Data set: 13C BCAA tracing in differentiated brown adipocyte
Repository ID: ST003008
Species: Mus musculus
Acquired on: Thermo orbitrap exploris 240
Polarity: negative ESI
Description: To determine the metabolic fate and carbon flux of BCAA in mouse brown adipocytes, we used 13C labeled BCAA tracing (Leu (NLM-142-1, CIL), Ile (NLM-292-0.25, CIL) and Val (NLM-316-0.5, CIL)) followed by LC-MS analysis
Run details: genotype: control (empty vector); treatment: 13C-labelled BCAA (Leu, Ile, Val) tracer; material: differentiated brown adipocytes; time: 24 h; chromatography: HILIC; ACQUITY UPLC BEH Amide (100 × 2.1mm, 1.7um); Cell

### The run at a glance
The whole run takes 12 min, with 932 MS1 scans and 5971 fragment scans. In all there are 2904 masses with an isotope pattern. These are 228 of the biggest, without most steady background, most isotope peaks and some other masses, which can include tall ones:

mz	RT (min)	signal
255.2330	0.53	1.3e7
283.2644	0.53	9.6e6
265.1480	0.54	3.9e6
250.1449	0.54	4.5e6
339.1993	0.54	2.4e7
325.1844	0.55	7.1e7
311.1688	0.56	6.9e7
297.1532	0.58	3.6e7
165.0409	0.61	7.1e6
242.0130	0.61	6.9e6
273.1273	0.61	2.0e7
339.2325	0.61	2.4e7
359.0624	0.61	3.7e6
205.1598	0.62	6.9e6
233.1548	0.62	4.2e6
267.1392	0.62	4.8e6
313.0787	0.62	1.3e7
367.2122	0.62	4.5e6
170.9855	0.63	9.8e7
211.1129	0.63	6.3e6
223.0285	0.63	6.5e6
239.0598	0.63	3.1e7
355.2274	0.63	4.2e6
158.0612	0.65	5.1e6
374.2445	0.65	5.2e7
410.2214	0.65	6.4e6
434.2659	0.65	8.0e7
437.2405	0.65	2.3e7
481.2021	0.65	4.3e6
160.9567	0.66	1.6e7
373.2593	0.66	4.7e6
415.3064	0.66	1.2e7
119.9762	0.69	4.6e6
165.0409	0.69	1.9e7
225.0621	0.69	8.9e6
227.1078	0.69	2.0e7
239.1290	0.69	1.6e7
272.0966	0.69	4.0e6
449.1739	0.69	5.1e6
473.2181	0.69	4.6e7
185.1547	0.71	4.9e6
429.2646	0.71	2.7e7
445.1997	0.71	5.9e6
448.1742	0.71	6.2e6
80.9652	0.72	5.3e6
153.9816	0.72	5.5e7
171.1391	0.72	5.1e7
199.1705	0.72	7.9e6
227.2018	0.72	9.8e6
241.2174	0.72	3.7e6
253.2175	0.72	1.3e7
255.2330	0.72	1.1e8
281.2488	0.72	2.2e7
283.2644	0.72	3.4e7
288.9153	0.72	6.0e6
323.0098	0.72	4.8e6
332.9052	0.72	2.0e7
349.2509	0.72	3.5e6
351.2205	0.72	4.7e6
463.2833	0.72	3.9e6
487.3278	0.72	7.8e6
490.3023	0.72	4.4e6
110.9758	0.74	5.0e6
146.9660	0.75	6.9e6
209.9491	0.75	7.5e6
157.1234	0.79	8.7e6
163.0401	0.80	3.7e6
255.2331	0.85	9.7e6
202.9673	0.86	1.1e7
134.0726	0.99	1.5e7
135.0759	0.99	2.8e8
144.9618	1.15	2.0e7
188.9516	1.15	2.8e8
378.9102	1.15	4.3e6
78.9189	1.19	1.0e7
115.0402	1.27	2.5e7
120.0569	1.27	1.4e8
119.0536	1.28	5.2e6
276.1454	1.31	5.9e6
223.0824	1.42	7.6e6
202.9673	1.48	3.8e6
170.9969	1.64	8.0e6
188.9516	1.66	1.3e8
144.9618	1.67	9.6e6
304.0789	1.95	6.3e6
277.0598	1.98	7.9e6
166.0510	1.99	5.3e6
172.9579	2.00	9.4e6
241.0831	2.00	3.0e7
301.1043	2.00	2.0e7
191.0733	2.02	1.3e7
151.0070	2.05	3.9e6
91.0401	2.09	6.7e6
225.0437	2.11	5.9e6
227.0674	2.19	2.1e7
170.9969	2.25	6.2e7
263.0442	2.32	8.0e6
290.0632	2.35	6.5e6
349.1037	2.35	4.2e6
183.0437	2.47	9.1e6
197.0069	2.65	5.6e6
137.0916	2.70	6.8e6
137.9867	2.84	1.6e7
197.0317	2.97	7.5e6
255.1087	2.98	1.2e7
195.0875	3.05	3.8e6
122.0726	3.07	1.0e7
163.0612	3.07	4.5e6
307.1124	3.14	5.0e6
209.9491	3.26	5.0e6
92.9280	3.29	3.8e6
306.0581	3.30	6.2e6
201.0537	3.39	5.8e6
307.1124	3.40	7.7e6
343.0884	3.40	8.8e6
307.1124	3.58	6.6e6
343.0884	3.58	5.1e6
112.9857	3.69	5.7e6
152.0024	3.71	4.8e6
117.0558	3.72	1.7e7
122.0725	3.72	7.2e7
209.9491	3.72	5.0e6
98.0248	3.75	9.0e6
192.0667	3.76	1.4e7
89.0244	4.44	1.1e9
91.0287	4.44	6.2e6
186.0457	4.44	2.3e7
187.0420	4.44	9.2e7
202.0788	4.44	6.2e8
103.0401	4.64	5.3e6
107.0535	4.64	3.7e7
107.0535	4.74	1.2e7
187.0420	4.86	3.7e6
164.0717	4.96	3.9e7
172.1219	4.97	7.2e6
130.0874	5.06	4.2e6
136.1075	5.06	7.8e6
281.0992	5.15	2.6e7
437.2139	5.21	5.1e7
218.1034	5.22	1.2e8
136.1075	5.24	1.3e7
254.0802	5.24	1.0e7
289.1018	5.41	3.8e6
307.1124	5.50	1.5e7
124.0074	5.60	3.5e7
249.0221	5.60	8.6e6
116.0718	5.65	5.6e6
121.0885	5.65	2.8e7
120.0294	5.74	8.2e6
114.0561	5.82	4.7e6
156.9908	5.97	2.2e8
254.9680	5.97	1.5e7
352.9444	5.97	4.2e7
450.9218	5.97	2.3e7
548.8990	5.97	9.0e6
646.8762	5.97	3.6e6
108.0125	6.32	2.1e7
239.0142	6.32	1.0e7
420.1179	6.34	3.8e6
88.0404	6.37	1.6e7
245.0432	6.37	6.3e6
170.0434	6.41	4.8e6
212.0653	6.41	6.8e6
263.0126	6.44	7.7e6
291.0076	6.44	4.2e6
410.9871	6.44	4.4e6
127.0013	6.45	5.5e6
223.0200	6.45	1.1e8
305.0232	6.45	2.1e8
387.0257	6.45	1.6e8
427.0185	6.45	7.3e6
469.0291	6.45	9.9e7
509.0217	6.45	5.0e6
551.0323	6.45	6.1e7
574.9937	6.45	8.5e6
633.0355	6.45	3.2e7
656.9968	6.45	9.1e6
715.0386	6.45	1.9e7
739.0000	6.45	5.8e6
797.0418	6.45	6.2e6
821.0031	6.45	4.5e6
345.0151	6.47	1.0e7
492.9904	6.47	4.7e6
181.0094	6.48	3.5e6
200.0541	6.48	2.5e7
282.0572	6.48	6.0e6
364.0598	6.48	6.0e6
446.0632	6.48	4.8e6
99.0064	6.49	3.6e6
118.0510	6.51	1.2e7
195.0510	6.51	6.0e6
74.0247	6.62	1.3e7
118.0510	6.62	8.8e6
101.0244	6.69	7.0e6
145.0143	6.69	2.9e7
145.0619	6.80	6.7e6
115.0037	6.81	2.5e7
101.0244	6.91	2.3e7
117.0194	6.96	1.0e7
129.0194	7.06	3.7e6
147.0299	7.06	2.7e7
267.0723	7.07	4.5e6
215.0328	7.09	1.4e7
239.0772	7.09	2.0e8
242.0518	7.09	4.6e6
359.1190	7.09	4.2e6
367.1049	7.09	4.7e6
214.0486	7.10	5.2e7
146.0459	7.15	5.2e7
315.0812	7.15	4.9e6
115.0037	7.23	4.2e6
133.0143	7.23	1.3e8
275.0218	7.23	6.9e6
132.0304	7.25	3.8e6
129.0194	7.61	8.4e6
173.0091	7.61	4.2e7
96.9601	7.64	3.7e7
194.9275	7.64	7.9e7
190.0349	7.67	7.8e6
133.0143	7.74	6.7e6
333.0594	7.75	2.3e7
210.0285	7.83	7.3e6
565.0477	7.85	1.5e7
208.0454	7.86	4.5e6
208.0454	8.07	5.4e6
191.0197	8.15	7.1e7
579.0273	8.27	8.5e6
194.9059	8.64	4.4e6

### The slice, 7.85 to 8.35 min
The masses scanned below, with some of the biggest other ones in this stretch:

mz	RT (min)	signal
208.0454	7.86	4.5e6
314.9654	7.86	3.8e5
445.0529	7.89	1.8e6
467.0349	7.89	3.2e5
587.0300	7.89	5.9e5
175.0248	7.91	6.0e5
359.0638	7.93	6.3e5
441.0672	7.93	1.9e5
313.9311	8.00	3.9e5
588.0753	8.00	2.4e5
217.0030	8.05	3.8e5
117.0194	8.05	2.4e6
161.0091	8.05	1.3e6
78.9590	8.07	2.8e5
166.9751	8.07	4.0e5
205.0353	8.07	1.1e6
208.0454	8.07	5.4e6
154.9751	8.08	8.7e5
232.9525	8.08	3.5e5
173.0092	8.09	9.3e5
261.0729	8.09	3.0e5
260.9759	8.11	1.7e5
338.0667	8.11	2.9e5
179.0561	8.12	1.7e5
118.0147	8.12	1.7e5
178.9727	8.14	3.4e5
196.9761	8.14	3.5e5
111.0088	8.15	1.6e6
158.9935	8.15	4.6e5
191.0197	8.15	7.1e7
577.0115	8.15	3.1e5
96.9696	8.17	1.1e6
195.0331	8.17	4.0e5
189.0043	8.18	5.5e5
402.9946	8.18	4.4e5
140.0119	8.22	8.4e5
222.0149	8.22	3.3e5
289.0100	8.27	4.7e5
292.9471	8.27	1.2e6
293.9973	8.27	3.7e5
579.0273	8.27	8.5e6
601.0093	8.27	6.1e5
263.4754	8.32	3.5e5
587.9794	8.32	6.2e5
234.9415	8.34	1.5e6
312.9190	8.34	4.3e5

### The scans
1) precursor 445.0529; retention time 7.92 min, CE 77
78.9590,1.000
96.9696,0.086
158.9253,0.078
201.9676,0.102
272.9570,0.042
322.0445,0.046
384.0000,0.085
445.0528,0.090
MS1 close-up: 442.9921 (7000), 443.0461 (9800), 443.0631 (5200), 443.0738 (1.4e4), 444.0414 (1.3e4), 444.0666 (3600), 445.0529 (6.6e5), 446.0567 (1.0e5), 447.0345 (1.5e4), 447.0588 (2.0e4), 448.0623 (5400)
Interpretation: Level 2: Cdp-ethanolamine | C11H20N4O11P2 | [M-H]- | NCCOP(=O)(O)OP(=O)(O)OCC1OC(n2ccc(N)nc2=O)C(O)C1O Stereochemistry is not determined.
Assigned peaks:
- m/z 78.9590 O3P- metaphosphate
- m/z 96.9696 H2O4P- dihydrogen phosphate
- m/z 201.9676 C2H6NO6P2-
- m/z 272.9570 C5H7O9P2-
- m/z 322.0445 C9H13N3O8P- from *OP(=O)(O)OCC1OC(n2ccc(N)nc2=O)C(O)C1O
- m/z 384.0000 C9H12N3O10P2- from *P(=O)(O)OP(=O)(O)OCC1OC(n2ccc(N)nc2=O)C(O)C1O
- m/z 445.0528 C11H19N4O11P2- precursor

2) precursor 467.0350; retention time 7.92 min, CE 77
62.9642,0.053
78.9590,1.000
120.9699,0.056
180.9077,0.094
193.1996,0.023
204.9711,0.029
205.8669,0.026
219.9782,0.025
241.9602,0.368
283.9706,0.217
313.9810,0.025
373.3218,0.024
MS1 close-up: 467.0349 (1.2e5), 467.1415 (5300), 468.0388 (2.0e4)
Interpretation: Comes out with scan 1, and the two masses fit one molecule, C11H20N4O11P2, as [M-H]- there and [M+Na-2H]- here. [M+Na-2H]- of C11H20N4O11P2, probably Cdp-ethanolamine, NCCOP(=O)(O)OP(=O)(O)OCC1OC(n2ccc(N)nc2=O)C(O)C1O. This ion alone may not settle the call. (p = 0.76).
Assigned peaks:
- m/z 78.9590 O3P- metaphosphate
- m/z 120.9699 C2H2O4P-

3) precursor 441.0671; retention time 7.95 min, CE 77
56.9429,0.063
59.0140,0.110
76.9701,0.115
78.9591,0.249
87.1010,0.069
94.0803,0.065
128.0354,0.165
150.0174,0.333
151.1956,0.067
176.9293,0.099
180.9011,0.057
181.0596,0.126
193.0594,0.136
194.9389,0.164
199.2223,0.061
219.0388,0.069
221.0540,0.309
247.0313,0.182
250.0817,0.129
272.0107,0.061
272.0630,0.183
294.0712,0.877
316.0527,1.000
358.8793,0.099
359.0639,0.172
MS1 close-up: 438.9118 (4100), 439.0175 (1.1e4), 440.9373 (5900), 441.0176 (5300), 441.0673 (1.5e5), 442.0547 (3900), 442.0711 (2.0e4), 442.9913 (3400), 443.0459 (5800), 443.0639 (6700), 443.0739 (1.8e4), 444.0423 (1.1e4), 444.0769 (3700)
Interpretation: By mass alone: 128.0354 C5H6NO3-, 59.0140 C2H3O2-. No formula scored well. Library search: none.

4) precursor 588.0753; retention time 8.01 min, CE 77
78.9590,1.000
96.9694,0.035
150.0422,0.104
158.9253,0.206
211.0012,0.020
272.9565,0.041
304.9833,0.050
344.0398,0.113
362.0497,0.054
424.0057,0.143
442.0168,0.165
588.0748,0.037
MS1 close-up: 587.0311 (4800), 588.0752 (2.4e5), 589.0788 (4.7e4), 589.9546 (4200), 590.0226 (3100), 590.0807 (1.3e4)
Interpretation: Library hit: GDP-L-fucose; C16H25N5O15P2; [M-H]-; CC1OC(OP(=O)(O)OP(=O)(O)OCC2OC(n3cnc4c(=O)nc(N)[nH]c43)C(O)C2O)C(O)C(O)C1O. Stereochemistry is not determined.
Assigned peaks:
- m/z 78.9590 O3P-
- m/z 96.9694 H2O4P-
- m/z 150.0422 C5H4N5O-
- m/z 211.0012 C5H8O7P-
- m/z 304.9833 C6H11O10P2-
- m/z 362.0497 C9H17NO12P-
- m/z 442.0168 C10H14N5O11P2-
- m/z 588.0748 C16H24N5O15P2- precursor

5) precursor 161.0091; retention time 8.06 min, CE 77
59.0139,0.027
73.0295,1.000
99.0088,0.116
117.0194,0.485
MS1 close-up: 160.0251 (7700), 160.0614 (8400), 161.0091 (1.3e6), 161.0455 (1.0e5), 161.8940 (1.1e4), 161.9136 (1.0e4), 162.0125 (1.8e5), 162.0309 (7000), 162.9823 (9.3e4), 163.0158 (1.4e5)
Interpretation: Likely formula C5H6O6 ([M-H]-, ion C5H5O6-). (p = 0.98).
Assigned peaks:
- m/z 73.0295 C3H5O2- (C2O4 lost)
- m/z 99.0088 C4H3O3- (CH2O3 lost)
- m/z 117.0194 C4H5O4- (CO2 lost)
Chance of each structure for C5H6O6 [M-H]-:
- ethane-1,1,2-tricarboxylic acid, O=C(O)CC(C(=O)O)C(=O)O 0.34
- 2-hydroxy-3-oxopentanedioic acid, O=C(O)CC(=O)C(O)C(=O)O (in silico) 0.03
- none of these 0.63

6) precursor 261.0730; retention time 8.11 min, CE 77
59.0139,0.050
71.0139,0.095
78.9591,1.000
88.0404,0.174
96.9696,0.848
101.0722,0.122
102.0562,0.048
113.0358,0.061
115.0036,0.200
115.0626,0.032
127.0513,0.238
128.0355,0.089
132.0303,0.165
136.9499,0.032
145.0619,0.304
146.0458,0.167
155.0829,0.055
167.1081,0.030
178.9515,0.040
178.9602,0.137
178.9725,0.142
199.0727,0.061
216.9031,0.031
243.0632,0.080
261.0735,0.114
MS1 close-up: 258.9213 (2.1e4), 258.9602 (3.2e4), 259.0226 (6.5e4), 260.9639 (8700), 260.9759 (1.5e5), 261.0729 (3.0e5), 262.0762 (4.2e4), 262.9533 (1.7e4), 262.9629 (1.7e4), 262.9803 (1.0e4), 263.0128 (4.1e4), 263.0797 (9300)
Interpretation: Precursor loses C5H7NO3 to 132.0303. By mass alone: 155.0829 C7H11N2O2-, 146.0458 C5H8NO4-, 145.0619 C5H9N2O3-, 128.0355 C5H6NO3-, 127.0513 C5H7N2O2-, 115.0036 C4H3O4-, 113.0358 C4H5N2O2-, 101.0722 C4H9N2O-, 88.0404 C3H6NO2-, 71.0139 C3H3O2-. No formula scored well. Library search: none.

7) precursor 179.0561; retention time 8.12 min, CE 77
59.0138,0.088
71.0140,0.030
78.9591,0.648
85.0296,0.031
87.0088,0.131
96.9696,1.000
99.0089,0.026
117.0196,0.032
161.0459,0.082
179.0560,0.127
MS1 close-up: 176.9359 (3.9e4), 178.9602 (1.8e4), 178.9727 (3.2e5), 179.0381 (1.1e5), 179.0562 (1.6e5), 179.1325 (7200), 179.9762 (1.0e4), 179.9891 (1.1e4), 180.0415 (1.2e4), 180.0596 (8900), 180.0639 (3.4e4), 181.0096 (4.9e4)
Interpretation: Ion formula C6H11O6-; adduct and structure open. Much of the strong signal is not assigned to this ion. The spectrum may be mixed.

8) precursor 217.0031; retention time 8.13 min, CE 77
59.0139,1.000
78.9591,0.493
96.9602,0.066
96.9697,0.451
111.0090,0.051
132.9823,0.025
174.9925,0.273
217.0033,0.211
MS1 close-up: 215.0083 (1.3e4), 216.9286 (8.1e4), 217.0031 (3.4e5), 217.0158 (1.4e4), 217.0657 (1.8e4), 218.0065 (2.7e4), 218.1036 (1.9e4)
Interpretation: Precursor loses C2H2O to 174.9925. By mass alone: 111.0090 C5H3O3-, 59.0139 C2H3O2-. Ranked ion formulas (unconfirmed): C4H11O6P2- 0.32. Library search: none.

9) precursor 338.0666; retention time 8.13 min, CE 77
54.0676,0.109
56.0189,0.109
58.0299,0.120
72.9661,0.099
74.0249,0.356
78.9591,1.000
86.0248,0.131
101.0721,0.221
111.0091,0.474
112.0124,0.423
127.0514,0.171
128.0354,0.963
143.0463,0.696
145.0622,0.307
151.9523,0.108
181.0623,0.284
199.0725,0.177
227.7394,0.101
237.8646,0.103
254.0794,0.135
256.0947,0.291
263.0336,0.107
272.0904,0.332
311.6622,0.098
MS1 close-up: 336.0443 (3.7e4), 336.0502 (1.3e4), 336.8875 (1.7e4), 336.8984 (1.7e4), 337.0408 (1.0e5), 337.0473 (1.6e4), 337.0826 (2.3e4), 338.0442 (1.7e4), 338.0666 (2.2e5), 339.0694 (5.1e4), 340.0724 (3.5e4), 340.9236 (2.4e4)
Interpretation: Ion formula C10H16N3O8S-; adduct and structure open. (p = 0.94). Likely class: Carboxylic acids and derivatives. A better scan would help confirm this.
Assigned peaks:
- m/z 58.0299 C2H4NO-
- m/z 74.0249 C2H4NO2-
- m/z 86.0248 C3H4NO2-
- m/z 101.0721 C4H9N2O-
- m/z 111.0091 C5H3O3-
- m/z 127.0514 C5H7N2O2-
- m/z 128.0354 C5H6NO3-
- m/z 143.0463 C5H7N2O3-
- m/z 145.0622 C5H9N2O3-
- m/z 181.0623 C8H9N2O3-
- m/z 199.0725 C8H11N2O4-
- m/z 256.0947 C10H14N3O5- (H2O3S lost)
- m/z 263.0336 C8H11N2O6S- (C2H5NO2 lost)

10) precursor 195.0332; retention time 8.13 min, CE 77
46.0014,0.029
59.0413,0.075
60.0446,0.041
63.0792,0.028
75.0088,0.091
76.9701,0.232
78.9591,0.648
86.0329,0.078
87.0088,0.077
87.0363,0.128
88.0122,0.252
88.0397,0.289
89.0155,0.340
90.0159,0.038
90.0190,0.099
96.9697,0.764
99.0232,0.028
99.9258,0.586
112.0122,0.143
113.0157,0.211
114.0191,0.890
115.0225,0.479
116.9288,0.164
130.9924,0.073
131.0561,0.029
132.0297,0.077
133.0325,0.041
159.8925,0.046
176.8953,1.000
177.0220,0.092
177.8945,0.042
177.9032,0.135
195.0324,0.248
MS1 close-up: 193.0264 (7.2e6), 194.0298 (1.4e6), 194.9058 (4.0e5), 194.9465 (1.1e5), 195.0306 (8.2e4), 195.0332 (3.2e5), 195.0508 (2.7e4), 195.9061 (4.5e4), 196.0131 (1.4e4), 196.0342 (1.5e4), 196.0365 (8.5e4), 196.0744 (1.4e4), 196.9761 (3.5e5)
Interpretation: By mass alone: 87.0088 C3H3O3-, 75.0088 C2H3O3-. No formula scored well. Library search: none. The spectrum may be mixed.

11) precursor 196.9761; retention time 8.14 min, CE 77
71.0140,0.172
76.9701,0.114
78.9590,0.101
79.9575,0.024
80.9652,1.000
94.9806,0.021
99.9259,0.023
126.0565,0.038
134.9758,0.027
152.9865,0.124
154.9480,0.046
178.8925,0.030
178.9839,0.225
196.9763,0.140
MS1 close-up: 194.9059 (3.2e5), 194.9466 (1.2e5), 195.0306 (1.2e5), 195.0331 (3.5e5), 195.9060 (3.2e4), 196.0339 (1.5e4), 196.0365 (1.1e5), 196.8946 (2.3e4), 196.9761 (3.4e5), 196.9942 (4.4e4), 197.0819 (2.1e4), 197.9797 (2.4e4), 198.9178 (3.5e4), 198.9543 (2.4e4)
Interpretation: Likely formula C4H6O7S ([M-H]-, ion C4H5O7S-). (p = 1.00).
Assigned peaks:
- m/z 71.0140 C3H3O2-
- m/z 76.9701 CHO2S-
- m/z 80.9652 HO3S-
- m/z 152.9865 C3H5O5S- (CO2 lost)
- m/z 196.9763 C4H5O7S- precursor
Chance of each structure for C4H6O7S [M-H]-:
- Sulfosuccinic acid, O=C(O)CC(C(=O)O)S(=O)(=O)O 0.38
- 2-(sulfomethyl)propanedioic acid, O=C(O)C(CS(=O)(=O)O)C(=O)O 0.09
- 2-hydroxy-3-oxo-2-sulfobutanoic acid, CC(=O)C(O)(C(=O)O)S(=O)(=O)O 0.03
- none of these 0.50

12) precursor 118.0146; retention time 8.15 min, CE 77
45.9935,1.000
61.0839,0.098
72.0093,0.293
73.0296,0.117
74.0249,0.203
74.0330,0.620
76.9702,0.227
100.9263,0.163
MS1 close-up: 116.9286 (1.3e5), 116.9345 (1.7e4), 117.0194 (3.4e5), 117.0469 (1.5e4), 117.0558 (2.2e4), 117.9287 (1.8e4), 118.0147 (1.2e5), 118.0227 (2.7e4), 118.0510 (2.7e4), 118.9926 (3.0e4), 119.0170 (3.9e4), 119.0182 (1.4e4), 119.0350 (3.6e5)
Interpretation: Precursor loses CO2 to 74.0249, CH2O2 to 72.0093. By mass alone: 74.0249 C2H4NO2-, 72.0093 C2H2NO2-. Possible markers: 74.0249 (glycinate). No formula scored well. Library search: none.

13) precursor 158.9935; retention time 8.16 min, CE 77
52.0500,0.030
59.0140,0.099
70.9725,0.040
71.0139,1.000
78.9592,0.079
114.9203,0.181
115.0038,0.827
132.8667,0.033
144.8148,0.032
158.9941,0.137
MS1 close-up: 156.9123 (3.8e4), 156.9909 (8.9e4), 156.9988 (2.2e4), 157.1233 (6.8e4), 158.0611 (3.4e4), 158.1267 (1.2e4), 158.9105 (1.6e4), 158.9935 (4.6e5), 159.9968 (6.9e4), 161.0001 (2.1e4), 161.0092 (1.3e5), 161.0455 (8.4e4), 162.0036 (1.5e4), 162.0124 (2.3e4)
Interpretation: Ion formula C5H3O6-; adduct and structure open. (p = 1.00).
Assigned peaks:
- m/z 59.0140 C2H3O2- (C3O4 lost)
- m/z 71.0139 C3H3O2- (C2O4 lost)
- m/z 115.0038 C4H3O4- (CO2 lost)
- m/z 158.9941 C5H3O6- precursor

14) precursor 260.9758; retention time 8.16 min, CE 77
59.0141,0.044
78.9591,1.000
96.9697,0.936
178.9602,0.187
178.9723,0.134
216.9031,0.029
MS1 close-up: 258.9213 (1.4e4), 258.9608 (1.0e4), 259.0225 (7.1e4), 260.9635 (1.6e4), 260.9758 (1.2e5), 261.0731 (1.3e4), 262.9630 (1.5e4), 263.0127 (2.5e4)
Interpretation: Likely inorganic or metal-containing ion. (p = 0.80)

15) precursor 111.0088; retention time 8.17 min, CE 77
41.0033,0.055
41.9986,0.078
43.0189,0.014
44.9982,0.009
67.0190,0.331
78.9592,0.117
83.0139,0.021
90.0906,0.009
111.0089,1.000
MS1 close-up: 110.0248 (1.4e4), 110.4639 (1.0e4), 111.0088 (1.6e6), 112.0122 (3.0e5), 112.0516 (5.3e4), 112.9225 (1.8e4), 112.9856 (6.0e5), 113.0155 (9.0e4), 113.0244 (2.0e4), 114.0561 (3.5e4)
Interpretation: Precursor loses CO2 to 67.0190. By mass alone: 83.0139 C4H3O2-, 67.0190 C4H3O-, 41.0033 C2HO-. No formula scored well. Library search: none.

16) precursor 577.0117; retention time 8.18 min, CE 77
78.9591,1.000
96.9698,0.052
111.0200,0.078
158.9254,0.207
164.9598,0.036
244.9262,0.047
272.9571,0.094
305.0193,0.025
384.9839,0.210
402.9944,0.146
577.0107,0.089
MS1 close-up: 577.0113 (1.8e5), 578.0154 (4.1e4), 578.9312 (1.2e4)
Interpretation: Likely formula C15H20N2O18P2 ([M-H]-, ion C15H19N2O18P2-). (p = 0.90).
Assigned peaks:
- m/z 78.9591 O3P-
- m/z 96.9698 H2O4P-
- m/z 111.0200 C4H3N2O2-
- m/z 244.9262 C3H3O9P2-
- m/z 272.9571 C5H7O9P2-
- m/z 384.9839 C9H11N2O11P2-
- m/z 402.9944 C9H13N2O12P2-
- m/z 577.0107 C15H19N2O18P2- precursor

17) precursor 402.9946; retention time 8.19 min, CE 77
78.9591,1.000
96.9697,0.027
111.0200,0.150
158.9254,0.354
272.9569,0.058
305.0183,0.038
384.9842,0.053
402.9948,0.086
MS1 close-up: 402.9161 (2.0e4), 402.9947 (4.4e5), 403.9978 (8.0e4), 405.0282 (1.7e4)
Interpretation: Putatively Uridine 5'-diphosphate (C9H14N2O12P2, [M-H]-): O=c1ccn(C2OC(COP(=O)(O)OP(=O)(O)O)C(O)C2O)c(=O)[nH]1 A positional isomer or stereoisomer could give the same spectrum.
Assigned peaks:
- m/z 78.9591 O3P- metaphosphate
- m/z 96.9697 H2O4P- dihydrogen phosphate
- m/z 111.0200 C4H3N2O2- from *n1ccc(=O)[nH]c1=O
- m/z 272.9569 C5H7O9P2-
- m/z 305.0183 C9H10N2O8P- from *P(=O)(O)OCC1OC(n2ccc(=O)[nH]c2=O)C(O)C1O
- m/z 384.9842 C9H11N2O11P2- (H2O lost)
- m/z 402.9948 C9H13N2O12P2- precursor

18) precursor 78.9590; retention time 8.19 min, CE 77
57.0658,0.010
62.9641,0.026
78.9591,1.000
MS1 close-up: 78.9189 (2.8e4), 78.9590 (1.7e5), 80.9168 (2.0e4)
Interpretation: Likely inorganic or metal-containing ion. A better scan would help confirm this. (p = 0.78)

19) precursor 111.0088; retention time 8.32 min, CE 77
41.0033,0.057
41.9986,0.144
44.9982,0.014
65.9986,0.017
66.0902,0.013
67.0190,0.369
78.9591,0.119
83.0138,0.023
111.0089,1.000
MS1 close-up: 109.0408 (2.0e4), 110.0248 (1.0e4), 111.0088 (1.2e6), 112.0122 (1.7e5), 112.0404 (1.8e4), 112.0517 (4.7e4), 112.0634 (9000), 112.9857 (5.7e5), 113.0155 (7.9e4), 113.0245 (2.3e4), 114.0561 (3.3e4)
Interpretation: Tentatively 2-Furoic acid, O=C(O)c1ccco1 (C5H4O3, [M-H]-). (p = 0.52).
Assigned peaks:
- m/z 41.0033 C2HO- (C3H2O2 lost)
- m/z 67.0190 C4H3O- (CO2 lost)
- m/z 83.0138 C4H3O2- (CO lost)
- m/z 111.0089 C5H3O3- precursor
Chance of each structure for C5H4O3 [M-H]-:
- 2-Furoic acid, O=C(O)c1ccco1 0.52
- 4-hydroxy-5-methylidenefuran-2-one, C=C1OC(=O)C=C1O 0.07
- Citraconic anhydride, CC1=CC(=O)OC1=O 0.06
- 3-Furoic acid, O=C(O)c1ccoc1 0.05
- none of these 0.30

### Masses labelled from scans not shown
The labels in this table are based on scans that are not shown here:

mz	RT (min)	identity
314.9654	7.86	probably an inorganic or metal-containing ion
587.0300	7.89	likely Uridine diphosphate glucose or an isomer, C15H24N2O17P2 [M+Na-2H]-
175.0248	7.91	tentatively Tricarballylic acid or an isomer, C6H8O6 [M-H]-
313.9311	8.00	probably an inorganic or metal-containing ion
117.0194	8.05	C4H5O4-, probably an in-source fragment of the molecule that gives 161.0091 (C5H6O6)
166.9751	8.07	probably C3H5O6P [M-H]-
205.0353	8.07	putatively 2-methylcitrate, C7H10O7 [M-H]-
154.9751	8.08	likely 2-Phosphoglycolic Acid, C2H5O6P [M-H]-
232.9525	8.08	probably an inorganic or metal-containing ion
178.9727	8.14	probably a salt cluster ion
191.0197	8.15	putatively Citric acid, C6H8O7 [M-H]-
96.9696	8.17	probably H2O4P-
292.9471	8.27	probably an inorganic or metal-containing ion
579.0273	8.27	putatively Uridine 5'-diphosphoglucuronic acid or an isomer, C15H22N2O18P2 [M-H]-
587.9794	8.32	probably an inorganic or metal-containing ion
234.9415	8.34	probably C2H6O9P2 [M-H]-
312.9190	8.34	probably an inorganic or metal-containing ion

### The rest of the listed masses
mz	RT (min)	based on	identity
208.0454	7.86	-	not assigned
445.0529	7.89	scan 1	putatively Cdp-ethanolamine, C11H20N4O11P2 [M-H]-
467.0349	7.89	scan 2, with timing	probably [M+Na-2H]- of the molecule that gives 445.0529 (putatively Cdp-ethanolamine)
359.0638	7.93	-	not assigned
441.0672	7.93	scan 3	not assigned
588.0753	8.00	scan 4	putatively GDP-L-fucose or an isomer, C16H25N5O15P2 [M-H]-
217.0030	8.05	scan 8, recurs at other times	not assigned (perhaps background, or a peak's tail)
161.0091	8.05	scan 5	probably C5H6O6 [M-H]-
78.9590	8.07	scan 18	probably an inorganic or metal-containing ion
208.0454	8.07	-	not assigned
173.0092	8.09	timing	probably [M-H-H2O]- of the molecule that gives 191.0197 (putatively Citric acid)
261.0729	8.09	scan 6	not assigned
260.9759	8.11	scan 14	probably an inorganic or metal-containing ion
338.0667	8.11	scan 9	probably C10H16N3O8S-
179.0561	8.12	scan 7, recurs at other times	probably C6H11O6- (the spectrum may be mixed) (perhaps background, or a peak's tail)
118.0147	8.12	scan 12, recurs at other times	not assigned (perhaps background, or a peak's tail)
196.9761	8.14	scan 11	probably C4H6O7S [M-H]-
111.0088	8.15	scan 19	tentatively 2-Furoic acid, C5H4O3 [M-H]-
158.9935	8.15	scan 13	C5H3O6-
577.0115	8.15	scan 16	probably C15H20N2O18P2 [M-H]-
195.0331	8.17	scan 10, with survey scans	probably an isotope peak of 193.0264
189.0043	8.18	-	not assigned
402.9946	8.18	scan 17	putatively Uridine 5'-diphosphate, C9H14N2O12P2 [M-H]-
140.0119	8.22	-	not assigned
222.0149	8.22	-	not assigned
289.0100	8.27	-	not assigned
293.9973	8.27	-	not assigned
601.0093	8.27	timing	probably [M+Na-2H]- of the molecule that gives 579.0273 (putatively Uridine 5'-diphosphoglucuronic acid or an isomer)
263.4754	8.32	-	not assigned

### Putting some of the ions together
- At 7.89 min, 2 masses probably come from one molecule, putatively Cdp-ethanolamine (C11H20N4O11P2): 445.0529 [M-H]- and 467.0349 [M+Na-2H]-.
- At 8.05 min, 2 masses probably come from one molecule, C5H6O6: 161.0091 [M-H]- and 117.0194 fragment.
- At 8.15 min, 2 masses probably come from one molecule, putatively Citric acid (C6H8O7): 191.0197 [M-H]- and 173.0092 [M-H-H2O]-.
- At 8.27 min, 2 masses probably come from one molecule, putatively Uridine 5'-diphosphoglucuronic acid or an isomer (C15H22N2O18P2): 579.0273 [M-H]- and 601.0093 [M+Na-2H]-.